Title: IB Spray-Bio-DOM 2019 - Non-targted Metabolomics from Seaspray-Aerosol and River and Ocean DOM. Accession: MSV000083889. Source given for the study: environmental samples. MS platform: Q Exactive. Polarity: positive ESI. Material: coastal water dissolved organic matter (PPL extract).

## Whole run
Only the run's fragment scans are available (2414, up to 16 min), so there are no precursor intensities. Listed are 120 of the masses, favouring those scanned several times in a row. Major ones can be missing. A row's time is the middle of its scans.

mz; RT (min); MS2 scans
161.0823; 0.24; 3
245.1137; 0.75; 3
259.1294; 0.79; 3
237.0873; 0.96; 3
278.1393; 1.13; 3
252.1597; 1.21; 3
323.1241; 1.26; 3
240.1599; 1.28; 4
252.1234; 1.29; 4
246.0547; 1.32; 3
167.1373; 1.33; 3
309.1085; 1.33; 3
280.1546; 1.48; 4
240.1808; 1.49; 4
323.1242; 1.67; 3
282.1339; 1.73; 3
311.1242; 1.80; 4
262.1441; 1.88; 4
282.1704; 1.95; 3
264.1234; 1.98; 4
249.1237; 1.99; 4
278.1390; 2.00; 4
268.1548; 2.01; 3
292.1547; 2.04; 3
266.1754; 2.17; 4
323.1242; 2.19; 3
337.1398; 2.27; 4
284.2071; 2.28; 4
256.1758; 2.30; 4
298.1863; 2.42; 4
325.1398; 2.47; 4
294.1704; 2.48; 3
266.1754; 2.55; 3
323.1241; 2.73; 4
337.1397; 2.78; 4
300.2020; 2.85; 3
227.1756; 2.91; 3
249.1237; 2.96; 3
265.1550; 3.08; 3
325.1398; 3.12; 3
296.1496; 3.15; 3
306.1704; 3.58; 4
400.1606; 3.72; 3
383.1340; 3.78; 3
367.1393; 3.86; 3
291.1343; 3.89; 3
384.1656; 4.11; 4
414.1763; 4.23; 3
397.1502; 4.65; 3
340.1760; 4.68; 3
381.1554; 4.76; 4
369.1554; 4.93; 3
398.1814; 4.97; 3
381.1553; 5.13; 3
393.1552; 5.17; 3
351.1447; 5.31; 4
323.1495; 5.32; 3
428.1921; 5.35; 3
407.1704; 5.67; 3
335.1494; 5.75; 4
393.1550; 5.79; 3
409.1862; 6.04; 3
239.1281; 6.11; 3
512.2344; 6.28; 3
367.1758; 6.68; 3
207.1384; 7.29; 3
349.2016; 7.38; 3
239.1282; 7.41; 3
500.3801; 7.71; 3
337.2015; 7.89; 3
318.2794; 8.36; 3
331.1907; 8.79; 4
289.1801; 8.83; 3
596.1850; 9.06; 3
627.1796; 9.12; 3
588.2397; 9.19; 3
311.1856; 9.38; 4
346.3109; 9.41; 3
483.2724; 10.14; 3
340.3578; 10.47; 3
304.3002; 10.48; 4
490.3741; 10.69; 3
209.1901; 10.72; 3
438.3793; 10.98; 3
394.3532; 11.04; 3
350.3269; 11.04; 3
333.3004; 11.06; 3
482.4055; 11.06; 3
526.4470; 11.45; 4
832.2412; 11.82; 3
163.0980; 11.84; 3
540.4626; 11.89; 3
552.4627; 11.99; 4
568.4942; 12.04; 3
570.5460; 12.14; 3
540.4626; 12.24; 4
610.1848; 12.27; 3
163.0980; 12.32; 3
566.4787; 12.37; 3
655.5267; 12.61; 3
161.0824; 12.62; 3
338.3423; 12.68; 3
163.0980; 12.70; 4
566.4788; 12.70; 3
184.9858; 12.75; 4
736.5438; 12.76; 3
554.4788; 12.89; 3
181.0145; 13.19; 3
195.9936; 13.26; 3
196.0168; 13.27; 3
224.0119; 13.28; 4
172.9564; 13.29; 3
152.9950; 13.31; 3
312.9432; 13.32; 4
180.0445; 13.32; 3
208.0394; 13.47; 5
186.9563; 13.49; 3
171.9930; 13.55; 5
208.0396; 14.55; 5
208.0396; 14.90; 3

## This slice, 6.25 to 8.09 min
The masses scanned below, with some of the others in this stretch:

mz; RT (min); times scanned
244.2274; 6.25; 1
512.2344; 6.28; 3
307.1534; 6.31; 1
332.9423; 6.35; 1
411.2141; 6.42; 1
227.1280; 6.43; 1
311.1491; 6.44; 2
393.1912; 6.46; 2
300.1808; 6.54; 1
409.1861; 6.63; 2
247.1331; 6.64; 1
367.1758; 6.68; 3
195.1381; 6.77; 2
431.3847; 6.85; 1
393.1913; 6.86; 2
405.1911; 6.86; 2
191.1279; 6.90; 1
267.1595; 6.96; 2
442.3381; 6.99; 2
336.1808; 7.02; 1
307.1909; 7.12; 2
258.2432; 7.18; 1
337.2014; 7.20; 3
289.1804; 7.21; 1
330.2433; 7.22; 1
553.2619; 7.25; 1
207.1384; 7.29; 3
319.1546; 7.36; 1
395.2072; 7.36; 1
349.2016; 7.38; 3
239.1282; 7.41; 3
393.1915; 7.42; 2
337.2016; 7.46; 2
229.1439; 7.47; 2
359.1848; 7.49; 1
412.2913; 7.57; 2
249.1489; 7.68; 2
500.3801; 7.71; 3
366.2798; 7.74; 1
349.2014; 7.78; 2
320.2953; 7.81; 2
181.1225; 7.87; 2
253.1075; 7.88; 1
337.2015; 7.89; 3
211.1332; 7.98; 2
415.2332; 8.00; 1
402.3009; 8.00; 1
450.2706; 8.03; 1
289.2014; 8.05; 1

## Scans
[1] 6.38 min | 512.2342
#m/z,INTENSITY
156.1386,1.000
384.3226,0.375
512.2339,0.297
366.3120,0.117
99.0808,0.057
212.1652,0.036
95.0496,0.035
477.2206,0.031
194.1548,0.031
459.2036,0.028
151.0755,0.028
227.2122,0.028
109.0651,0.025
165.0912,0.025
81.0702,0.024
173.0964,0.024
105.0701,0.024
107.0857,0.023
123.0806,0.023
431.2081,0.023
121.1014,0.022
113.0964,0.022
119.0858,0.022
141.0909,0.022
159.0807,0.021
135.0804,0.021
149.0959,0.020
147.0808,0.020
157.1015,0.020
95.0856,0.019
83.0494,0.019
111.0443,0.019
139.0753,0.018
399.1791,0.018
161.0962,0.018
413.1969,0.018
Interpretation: Tentative composition C21H38NO13+. This spectrum alone may not be enough to confirm it.
Fragment ions: 512.2339 = C21H38NO13+ (precursor); 156.1386 = C9H18NO+; 99.0808 = C6H11O+

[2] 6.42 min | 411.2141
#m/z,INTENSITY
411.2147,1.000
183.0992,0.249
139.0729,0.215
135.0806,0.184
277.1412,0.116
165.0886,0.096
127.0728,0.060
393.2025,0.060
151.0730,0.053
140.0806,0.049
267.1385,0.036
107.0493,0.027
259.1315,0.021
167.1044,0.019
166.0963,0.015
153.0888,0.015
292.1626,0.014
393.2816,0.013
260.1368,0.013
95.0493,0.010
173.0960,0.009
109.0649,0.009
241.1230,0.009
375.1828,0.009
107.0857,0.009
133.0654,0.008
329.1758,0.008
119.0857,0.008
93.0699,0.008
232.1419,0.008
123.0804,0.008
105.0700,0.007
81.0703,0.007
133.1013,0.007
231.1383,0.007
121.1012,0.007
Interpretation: Likely formula C21H26N6O3 ([M+H]+, ion C21H27N6O3+). Likely class: Benzene and substituted derivatives.
Ranked candidates for C21H26N6O3 [M+H]+: CC(C)(c1ccc(O)cc1)c1ccc(OCC(O)CNc2nc(N)nc(N)n2)cc1 (in silico) (0.21); something else (0.79)
Fragment ions: 411.2147 = C21H27N6O3+ (precursor); 277.1412 = C12H17N6O2+; 183.0992 = C6H11N6O+; 167.1044 = C6H11N6+; 165.0886 = C6H9N6+; 135.0806 = C9H11O+; 107.0493 = C7H7O+; 95.0493 = C6H7O+

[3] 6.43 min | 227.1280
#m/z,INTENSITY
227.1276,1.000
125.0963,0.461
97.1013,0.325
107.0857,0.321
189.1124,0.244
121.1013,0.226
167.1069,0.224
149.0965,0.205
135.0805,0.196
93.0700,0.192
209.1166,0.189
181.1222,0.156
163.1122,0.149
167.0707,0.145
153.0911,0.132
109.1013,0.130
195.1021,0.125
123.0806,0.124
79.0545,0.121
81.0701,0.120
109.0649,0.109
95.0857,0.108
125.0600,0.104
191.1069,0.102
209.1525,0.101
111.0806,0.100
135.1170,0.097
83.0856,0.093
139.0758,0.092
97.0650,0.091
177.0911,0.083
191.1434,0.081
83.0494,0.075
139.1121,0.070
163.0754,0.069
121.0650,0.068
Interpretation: Composition C12H19O4+; not identified further. A better scan would help confirm this.
Fragment ions: 227.1276 = C12H19O4+ (precursor); 209.1166 = C12H17O3+; 195.1021 = C11H15O3+; 191.1069 = C12H15O2+; 189.1124 = C9H17O4+; 181.1222 = C11H17O2+; 177.0911 = C11H13O2+; 167.1069 = C10H15O2+; 167.0707 = C9H11O3+; 163.1122 = C11H15O+; 163.0754 = C10H11O2+; 153.0911 = C9H13O2+; 149.0965 = C10H13O+; 139.1121 = C9H15O+; 139.0758 = C8H11O2+; 135.1170 = C10H15+; 135.0805 = C9H11O+; 125.0963 = C8H13O+; 125.0600 = C7H9O2+; 123.0806 = C8H11O+; 121.1013 = C9H13+; 121.0650 = C8H9O+; 111.0806 = C7H11O+; 109.1013 = C8H13+; 109.0649 = C7H9O+; 107.0857 = C8H11+; 97.1013 = C7H13+; 97.0650 = C6H9O+; 95.0857 = C7H11+; 93.0700 = C7H9+; 83.0856 = C6H11+; 83.0494 = C5H7O+; 81.0701 = C6H9+; 79.0545 = C6H7+

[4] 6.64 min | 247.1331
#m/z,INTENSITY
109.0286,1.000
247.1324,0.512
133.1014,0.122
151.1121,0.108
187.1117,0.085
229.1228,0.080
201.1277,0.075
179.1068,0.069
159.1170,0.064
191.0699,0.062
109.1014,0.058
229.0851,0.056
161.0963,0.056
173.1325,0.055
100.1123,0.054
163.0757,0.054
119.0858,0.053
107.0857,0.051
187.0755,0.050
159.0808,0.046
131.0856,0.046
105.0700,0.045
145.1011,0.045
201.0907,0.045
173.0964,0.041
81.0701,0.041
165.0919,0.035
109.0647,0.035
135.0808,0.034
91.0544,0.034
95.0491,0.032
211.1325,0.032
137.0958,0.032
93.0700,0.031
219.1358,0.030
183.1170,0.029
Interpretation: Composition C15H19O3+; not identified further.
Fragment ions: 247.1324 = C15H19O3+ (precursor); 229.1228 = C15H17O2+; 201.1277 = C14H17O+; 201.0907 = C13H13O2+; 191.0699 = C11H11O3+; 187.1117 = C13H15O+; 187.0755 = C12H11O2+; 179.1068 = C11H15O2+; 173.1325 = C13H17+; 173.0964 = C12H13O+; 163.0757 = C10H11O2+; 161.0963 = C11H13O+; 159.1170 = C12H15+; 159.0808 = C11H11O+; 151.1121 = C10H15O+; 145.1011 = C11H13+; 133.1014 = C10H13+; 131.0856 = C10H11+; 119.0858 = C9H11+; 109.1014 = C8H13+; 109.0286 = C6H5O2+; 107.0857 = C8H11+; 105.0700 = C8H9+; 81.0701 = C6H9+

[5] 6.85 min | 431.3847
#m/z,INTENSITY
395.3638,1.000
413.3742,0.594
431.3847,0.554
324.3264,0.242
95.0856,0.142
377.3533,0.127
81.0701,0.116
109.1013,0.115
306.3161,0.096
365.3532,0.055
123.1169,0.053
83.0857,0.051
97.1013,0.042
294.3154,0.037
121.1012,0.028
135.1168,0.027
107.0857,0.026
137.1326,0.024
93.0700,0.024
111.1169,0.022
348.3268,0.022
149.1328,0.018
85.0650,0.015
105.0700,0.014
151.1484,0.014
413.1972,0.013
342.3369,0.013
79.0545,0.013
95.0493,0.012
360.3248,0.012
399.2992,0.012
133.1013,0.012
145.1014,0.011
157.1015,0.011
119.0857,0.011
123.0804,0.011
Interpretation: Likely formula C24H50N2O4 ([M+H]+, ion C24H51N2O4+).
Fragment ions: 431.3847 = C24H51N2O4+ (precursor); 413.3742 = C24H49N2O3+; 395.3638 = C24H47N2O2+; 377.3533 = C24H45N2O+; 365.3532 = C23H45N2O+; 324.3264 = C21H42NO+; 306.3161 = C21H40N+; 123.1169 = C9H15+; 109.1013 = C8H13+; 97.1013 = C7H13+; 95.0856 = C7H11+; 83.0857 = C6H11+; 81.0701 = C6H9+

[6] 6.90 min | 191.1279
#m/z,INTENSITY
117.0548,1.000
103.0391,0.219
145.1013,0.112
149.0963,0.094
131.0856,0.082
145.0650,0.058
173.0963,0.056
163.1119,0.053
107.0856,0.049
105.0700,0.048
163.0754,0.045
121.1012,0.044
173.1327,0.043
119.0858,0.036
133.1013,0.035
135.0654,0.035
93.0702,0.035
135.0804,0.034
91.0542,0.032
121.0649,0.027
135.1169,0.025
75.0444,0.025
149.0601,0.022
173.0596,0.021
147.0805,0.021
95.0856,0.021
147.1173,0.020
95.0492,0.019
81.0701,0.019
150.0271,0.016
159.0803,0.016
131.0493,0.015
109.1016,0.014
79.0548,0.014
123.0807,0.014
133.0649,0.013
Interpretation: Likely formula C9H18O4 ([M+H]+, ion C9H19O4+).
Fragment ions: 117.0548 = C5H9O3+; 107.0856 = C8H11+; 105.0700 = C8H9+; 103.0391 = C4H7O3+

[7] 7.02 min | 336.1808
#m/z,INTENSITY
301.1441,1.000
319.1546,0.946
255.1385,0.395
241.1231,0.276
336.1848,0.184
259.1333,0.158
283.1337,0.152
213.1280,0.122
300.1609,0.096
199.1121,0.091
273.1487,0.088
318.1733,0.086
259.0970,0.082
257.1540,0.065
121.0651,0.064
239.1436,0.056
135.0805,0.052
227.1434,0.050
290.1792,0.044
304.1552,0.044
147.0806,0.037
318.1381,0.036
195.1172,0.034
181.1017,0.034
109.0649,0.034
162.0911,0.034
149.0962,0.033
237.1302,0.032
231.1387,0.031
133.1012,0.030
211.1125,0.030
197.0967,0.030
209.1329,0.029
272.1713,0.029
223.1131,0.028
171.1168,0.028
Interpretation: Likely formula C18H22O5 ([M+NH4]+, ion C18H26NO5+).
Fragment ions: 336.1848 = C18H26NO5+ (precursor); 319.1546 = C18H23O5+; 304.1552 = C17H22NO4+; 301.1441 = C18H21O4+; 283.1337 = C18H19O3+; 273.1487 = C17H21O3+; 259.1333 = C16H19O3+; 259.0970 = C15H15O4+; 257.1540 = C17H21O2+; 255.1385 = C17H19O2+; 241.1231 = C16H17O2+; 239.1436 = C17H19O+; 227.1434 = C16H19O+; 213.1280 = C15H17O+; 199.1121 = C14H15O+; 135.0805 = C9H11O+; 121.0651 = C8H9O+

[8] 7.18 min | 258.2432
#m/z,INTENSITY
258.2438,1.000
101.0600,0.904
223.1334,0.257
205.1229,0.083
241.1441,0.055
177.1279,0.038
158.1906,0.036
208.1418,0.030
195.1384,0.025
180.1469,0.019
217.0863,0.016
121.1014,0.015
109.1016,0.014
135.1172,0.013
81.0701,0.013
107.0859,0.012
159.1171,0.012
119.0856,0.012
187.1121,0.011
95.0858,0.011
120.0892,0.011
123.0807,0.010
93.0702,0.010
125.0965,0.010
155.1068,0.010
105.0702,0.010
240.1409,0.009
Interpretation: Composition C15H32NO2+; not identified further. A better scan would help confirm this.
Fragment ions: 258.2438 = C15H32NO2+ (precursor); 101.0600 = C5H9O2+

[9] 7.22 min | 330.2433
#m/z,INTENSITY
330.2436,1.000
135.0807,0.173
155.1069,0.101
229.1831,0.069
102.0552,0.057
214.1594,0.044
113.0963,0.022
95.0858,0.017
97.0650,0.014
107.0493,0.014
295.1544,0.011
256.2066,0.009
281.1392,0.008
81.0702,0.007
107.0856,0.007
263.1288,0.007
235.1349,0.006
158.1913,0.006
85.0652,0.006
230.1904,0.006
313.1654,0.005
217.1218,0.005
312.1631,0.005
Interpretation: Composition C21H32NO2+; not identified further.
Fragment ions: 330.2436 = C21H32NO2+ (precursor); 256.2066 = C18H26N+; 229.1831 = C16H23N+•; 214.1594 = C15H20N+; 155.1069 = C9H15O2+; 135.0807 = C9H11O+; 113.0963 = C7H13O+; 107.0493 = C7H7O+; 102.0552 = C4H8NO2+; 97.0650 = C6H9O+; 95.0858 = C7H11+; 81.0702 = C6H9+

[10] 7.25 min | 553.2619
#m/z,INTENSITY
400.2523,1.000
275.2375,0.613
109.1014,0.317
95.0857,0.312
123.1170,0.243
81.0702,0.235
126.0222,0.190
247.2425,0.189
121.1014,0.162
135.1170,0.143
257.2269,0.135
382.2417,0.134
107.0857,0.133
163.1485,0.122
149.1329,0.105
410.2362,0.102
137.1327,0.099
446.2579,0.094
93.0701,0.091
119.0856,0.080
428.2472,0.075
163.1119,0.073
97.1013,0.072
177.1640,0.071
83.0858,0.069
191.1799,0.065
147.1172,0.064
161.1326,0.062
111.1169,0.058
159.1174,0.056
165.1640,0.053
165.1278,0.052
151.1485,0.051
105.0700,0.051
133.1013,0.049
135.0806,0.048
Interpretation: Small ions: 165.1640 C12H21+, 165.1278 C11H17O+, 163.1485 C12H19+, 163.1119 C11H15O+, 161.1326 C12H17+, 159.1174 C12H15+, 151.1485 C11H19+, 149.1329 C11H17+, 147.1172 C11H15+, 137.1327 C10H17+, 135.1170 C10H15+, 123.1170 C9H15+, 121.1014 C9H13+, 119.0856 C9H11+, 111.1169 C8H15+, 109.1014 C8H13+, 107.0857 C8H11+, 105.0700 C8H9+, 97.1013 C7H13+, 95.0857 C7H11+, 93.0701 C7H9+, 83.0858 C6H11+, 81.0702 C6H9+. Candidate ion formulas, none certain: C24H45N2O8S2+, score 0.08. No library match.

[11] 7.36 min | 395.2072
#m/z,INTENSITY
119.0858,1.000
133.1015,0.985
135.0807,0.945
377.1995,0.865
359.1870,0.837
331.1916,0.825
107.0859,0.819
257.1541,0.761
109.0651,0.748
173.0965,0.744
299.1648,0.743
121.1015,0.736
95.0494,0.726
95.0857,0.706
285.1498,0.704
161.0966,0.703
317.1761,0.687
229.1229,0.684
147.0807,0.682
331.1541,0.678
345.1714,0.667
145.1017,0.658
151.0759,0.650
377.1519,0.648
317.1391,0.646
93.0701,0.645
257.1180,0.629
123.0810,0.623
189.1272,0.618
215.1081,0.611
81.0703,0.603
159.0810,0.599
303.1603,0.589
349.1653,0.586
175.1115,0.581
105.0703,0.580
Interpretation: Tentative composition C21H31O7+.
Fragment ions: 349.1653 = C19H25O6+; 331.1916 = C20H27O4+; 331.1541 = C19H23O5+; 317.1761 = C19H25O4+; 317.1391 = C18H21O5+; 303.1603 = C18H23O4+; 299.1648 = C19H23O3+; 285.1498 = C18H21O3+; 257.1541 = C17H21O2+; 229.1229 = C15H17O2+; 189.1272 = C13H17O+; 175.1115 = C12H15O+; 173.0965 = C12H13O+; 161.0966 = C11H13O+; 159.0810 = C11H11O+; 151.0759 = C9H11O2+; 147.0807 = C10H11O+; 145.1017 = C11H13+; 135.0807 = C9H11O+; 133.1015 = C10H13+; 123.0810 = C8H11O+; 121.1015 = C9H13+; 119.0858 = C9H11+; 109.0651 = C7H9O+; 107.0859 = C8H11+; 105.0703 = C8H9+; 95.0857 = C7H11+; 95.0494 = C6H7O+; 93.0701 = C7H9+; 81.0703 = C6H9+

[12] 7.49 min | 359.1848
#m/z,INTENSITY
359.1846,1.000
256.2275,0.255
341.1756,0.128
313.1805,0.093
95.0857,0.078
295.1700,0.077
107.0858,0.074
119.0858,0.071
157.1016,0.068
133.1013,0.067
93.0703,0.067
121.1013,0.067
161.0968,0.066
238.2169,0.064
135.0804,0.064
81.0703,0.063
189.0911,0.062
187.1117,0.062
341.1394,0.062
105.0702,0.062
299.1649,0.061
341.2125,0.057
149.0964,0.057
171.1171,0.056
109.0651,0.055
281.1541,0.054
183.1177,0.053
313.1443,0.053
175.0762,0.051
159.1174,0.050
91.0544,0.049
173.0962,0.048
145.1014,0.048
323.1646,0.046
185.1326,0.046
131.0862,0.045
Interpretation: Tentative composition C21H27O5+. This ion alone may not settle the call.
Fragment ions: 359.1846 = C21H27O5+ (precursor); 341.1756 = C21H25O4+; 323.1646 = C21H23O3+; 313.1805 = C20H25O3+; 313.1443 = C19H21O4+; 299.1649 = C19H23O3+; 295.1700 = C20H23O2+; 281.1541 = C19H21O2+; 189.0911 = C12H13O2+; 187.1117 = C13H15O+; 185.1326 = C14H17+; 183.1177 = C14H15+; 175.0762 = C11H11O2+; 173.0962 = C12H13O+; 171.1171 = C13H15+; 161.0968 = C11H13O+; 159.1174 = C12H15+; 157.1016 = C12H13+; 149.0964 = C10H13O+; 145.1014 = C11H13+; 135.0804 = C9H11O+; 133.1013 = C10H13+; 131.0862 = C10H11+; 121.1013 = C9H13+; 119.0858 = C9H11+; 109.0651 = C7H9O+; 107.0858 = C8H11+; 105.0702 = C8H9+; 95.0857 = C7H11+; 93.0703 = C7H9+; 91.0544 = C7H7+; 81.0703 = C6H9+

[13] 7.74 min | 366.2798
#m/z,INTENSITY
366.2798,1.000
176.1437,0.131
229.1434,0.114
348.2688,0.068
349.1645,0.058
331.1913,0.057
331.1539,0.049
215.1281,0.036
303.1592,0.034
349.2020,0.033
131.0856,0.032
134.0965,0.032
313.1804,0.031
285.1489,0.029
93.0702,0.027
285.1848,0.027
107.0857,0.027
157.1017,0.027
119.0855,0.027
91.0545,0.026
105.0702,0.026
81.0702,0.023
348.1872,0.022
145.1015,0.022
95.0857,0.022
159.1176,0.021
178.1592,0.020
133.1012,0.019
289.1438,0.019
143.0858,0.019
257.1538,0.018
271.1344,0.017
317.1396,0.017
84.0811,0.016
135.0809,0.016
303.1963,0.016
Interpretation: Neutral losses: H2O to 348.2688. Small ions: 157.1017 C12H13+, 145.1015 C11H13+, 143.0858 C11H11+, 135.0809 C9H11O+, 134.0965 C9H12N+, 133.1012 C10H13+, 131.0856 C10H11+, 119.0855 C9H11+, 107.0857 C8H11+, 105.0702 C8H9+, 95.0857 C7H11+, 93.0702 C7H9+, 91.0545 C7H7+, 84.0811 C5H10N+, 81.0702 C6H9+. No confident formula. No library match.

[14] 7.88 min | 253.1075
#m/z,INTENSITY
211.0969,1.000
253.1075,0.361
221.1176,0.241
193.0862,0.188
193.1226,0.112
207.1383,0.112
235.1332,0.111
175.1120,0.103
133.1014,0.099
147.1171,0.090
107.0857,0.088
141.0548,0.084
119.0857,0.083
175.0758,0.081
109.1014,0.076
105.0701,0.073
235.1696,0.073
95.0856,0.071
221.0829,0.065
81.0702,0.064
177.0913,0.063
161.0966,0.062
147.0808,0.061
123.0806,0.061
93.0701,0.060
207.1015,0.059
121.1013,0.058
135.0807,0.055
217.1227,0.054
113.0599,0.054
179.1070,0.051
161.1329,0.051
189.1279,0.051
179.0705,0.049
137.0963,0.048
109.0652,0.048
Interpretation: Composition C13H17O5+; not identified further.
Fragment ions: 253.1075 = C13H17O5+ (precursor); 211.0969 = C11H15O4+; 207.1015 = C12H15O3+; 193.0862 = C11H13O3+; 179.1070 = C11H15O2+; 179.0705 = C10H11O3+; 177.0913 = C11H13O2+; 175.1120 = C12H15O+; 175.0758 = C11H11O2+; 161.0966 = C11H13O+; 147.1171 = C11H15+; 147.0808 = C10H11O+; 141.0548 = C7H9O3+; 137.0963 = C9H13O+; 135.0807 = C9H11O+; 133.1014 = C10H13+; 123.0806 = C8H11O+; 121.1013 = C9H13+; 119.0857 = C9H11+; 113.0599 = C6H9O2+; 109.1014 = C8H13+; 109.0652 = C7H9O+; 107.0857 = C8H11+; 105.0701 = C8H9+; 95.0856 = C7H11+; 93.0701 = C7H9+; 81.0702 = C6H9+

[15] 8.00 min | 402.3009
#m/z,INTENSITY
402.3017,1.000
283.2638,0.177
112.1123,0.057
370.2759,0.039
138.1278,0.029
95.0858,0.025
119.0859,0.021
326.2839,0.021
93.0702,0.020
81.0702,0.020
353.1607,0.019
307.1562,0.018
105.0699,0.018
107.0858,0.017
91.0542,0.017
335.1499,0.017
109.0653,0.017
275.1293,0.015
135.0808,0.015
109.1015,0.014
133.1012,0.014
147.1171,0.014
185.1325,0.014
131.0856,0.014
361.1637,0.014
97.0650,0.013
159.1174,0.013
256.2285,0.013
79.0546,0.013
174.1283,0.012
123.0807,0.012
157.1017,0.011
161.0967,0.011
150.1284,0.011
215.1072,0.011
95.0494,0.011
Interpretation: Tentative composition C25H40NO3+.
Fragment ions: 402.3017 = C25H40NO3+ (precursor); 326.2839 = C23H36N+; 283.2638 = C18H35O2+; 215.1072 = C14H15O2+; 185.1325 = C14H17+; 174.1283 = C12H16N+; 161.0967 = C11H13O+; 159.1174 = C12H15+; 157.1017 = C12H13+; 150.1284 = C10H16N+; 147.1171 = C11H15+; 138.1278 = C9H16N+; 135.0808 = C9H11O+; 133.1012 = C10H13+; 131.0856 = C10H11+; 123.0807 = C8H11O+; 119.0859 = C9H11+; 112.1123 = C7H14N+; 109.1015 = C8H13+; 109.0653 = C7H9O+; 107.0858 = C8H11+; 105.0699 = C8H9+; 97.0650 = C6H9O+; 95.0858 = C7H11+; 95.0494 = C6H7O+; 93.0702 = C7H9+; 91.0542 = C7H7+; 81.0702 = C6H9+; 79.0546 = C6H7+

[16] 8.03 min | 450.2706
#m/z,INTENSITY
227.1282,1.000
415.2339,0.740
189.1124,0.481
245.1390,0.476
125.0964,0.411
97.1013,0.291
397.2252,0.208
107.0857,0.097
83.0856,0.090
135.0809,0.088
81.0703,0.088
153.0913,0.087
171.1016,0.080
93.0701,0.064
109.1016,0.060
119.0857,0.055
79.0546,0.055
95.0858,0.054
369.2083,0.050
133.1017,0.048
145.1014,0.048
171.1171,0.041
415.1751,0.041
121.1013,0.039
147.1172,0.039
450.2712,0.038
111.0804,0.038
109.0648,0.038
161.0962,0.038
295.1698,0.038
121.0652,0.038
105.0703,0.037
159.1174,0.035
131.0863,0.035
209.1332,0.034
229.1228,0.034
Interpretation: Tentative composition C21H40NO9+.
Fragment ions: 450.2712 = C21H40NO9+ (precursor); 415.2339 = C21H35O8+; 245.1390 = C12H21O5+; 227.1282 = C12H19O4+; 189.1124 = C9H17O4+; 171.1171 = C13H15+; 171.1016 = C9H15O3+; 153.0913 = C9H13O2+; 145.1014 = C11H13+; 135.0809 = C9H11O+; 133.1017 = C10H13+; 125.0964 = C8H13O+; 119.0857 = C9H11+; 109.1016 = C8H13+; 107.0857 = C8H11+; 97.1013 = C7H13+; 95.0858 = C7H11+; 93.0701 = C7H9+; 83.0856 = C6H11+; 81.0703 = C6H9+; 79.0546 = C6H7+

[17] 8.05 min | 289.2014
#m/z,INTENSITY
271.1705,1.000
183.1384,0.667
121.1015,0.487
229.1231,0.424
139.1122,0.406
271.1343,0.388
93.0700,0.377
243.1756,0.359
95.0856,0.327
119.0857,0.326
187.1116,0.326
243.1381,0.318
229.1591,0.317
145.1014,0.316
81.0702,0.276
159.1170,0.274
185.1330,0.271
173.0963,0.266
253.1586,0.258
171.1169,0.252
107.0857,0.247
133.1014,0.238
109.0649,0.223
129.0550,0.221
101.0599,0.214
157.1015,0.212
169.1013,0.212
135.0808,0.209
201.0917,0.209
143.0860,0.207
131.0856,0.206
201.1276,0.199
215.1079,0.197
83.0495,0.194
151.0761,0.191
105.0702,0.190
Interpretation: Tentative composition C15H29O5+. May be an in-source fragment.
Fragment ions: 201.1276 = C14H17O+; 187.1116 = C13H15O+; 185.1330 = C14H17+; 183.1384 = C11H19O2+; 173.0963 = C12H13O+; 171.1169 = C13H15+; 159.1170 = C12H15+; 157.1015 = C12H13+; 151.0761 = C9H11O2+; 145.1014 = C11H13+; 143.0860 = C11H11+; 139.1122 = C9H15O+; 135.0808 = C9H11O+; 133.1014 = C10H13+; 131.0856 = C10H11+; 129.0550 = C6H9O3+; 121.1015 = C9H13+; 119.0857 = C9H11+; 109.0649 = C7H9O+; 107.0857 = C8H11+; 105.0702 = C8H9+; 101.0599 = C5H9O2+; 95.0856 = C7H11+; 93.0700 = C7H9+; 83.0495 = C5H7O+; 81.0702 = C6H9+

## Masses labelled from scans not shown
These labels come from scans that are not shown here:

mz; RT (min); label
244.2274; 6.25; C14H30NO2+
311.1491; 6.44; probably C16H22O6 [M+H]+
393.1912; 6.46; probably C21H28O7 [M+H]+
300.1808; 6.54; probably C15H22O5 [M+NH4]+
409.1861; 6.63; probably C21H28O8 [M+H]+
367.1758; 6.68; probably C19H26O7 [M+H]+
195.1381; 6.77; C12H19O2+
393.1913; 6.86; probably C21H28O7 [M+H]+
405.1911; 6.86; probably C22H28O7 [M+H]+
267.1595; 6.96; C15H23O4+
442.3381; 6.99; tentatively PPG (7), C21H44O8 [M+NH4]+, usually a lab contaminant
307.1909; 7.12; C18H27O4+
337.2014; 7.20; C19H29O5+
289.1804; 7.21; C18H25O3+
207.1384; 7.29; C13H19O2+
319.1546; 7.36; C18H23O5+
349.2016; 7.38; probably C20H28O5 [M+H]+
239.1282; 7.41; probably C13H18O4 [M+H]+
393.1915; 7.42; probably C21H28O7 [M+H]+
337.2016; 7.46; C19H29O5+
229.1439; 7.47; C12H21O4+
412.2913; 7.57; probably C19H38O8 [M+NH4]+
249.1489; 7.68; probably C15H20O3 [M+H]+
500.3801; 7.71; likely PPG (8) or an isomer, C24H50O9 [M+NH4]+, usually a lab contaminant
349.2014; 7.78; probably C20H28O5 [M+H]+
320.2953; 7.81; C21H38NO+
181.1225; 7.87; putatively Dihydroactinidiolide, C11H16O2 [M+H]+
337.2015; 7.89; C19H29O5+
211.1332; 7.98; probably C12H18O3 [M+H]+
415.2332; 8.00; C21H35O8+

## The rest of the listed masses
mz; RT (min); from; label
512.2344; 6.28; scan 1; tentatively C21H38NO13+
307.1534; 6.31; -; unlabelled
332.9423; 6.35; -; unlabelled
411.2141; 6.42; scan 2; probably C21H26N6O3 [M+H]+
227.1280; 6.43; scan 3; probably C12H19O4+
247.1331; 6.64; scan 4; C15H19O3+
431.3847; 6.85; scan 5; probably C24H50N2O4 [M+H]+
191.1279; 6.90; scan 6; probably C9H18O4 [M+H]+
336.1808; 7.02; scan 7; probably C18H22O5 [M+NH4]+
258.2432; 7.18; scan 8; probably C15H32NO2+
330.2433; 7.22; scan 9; C21H32NO2+
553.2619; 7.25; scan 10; unlabelled
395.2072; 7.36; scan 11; tentatively C21H31O7+
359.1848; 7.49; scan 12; tentatively C21H27O5+
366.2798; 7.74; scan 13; unlabelled
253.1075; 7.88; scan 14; C13H17O5+
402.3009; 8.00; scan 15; tentatively C25H40NO3+
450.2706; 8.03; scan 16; tentatively C21H40NO9+
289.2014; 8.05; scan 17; tentatively C15H29O5+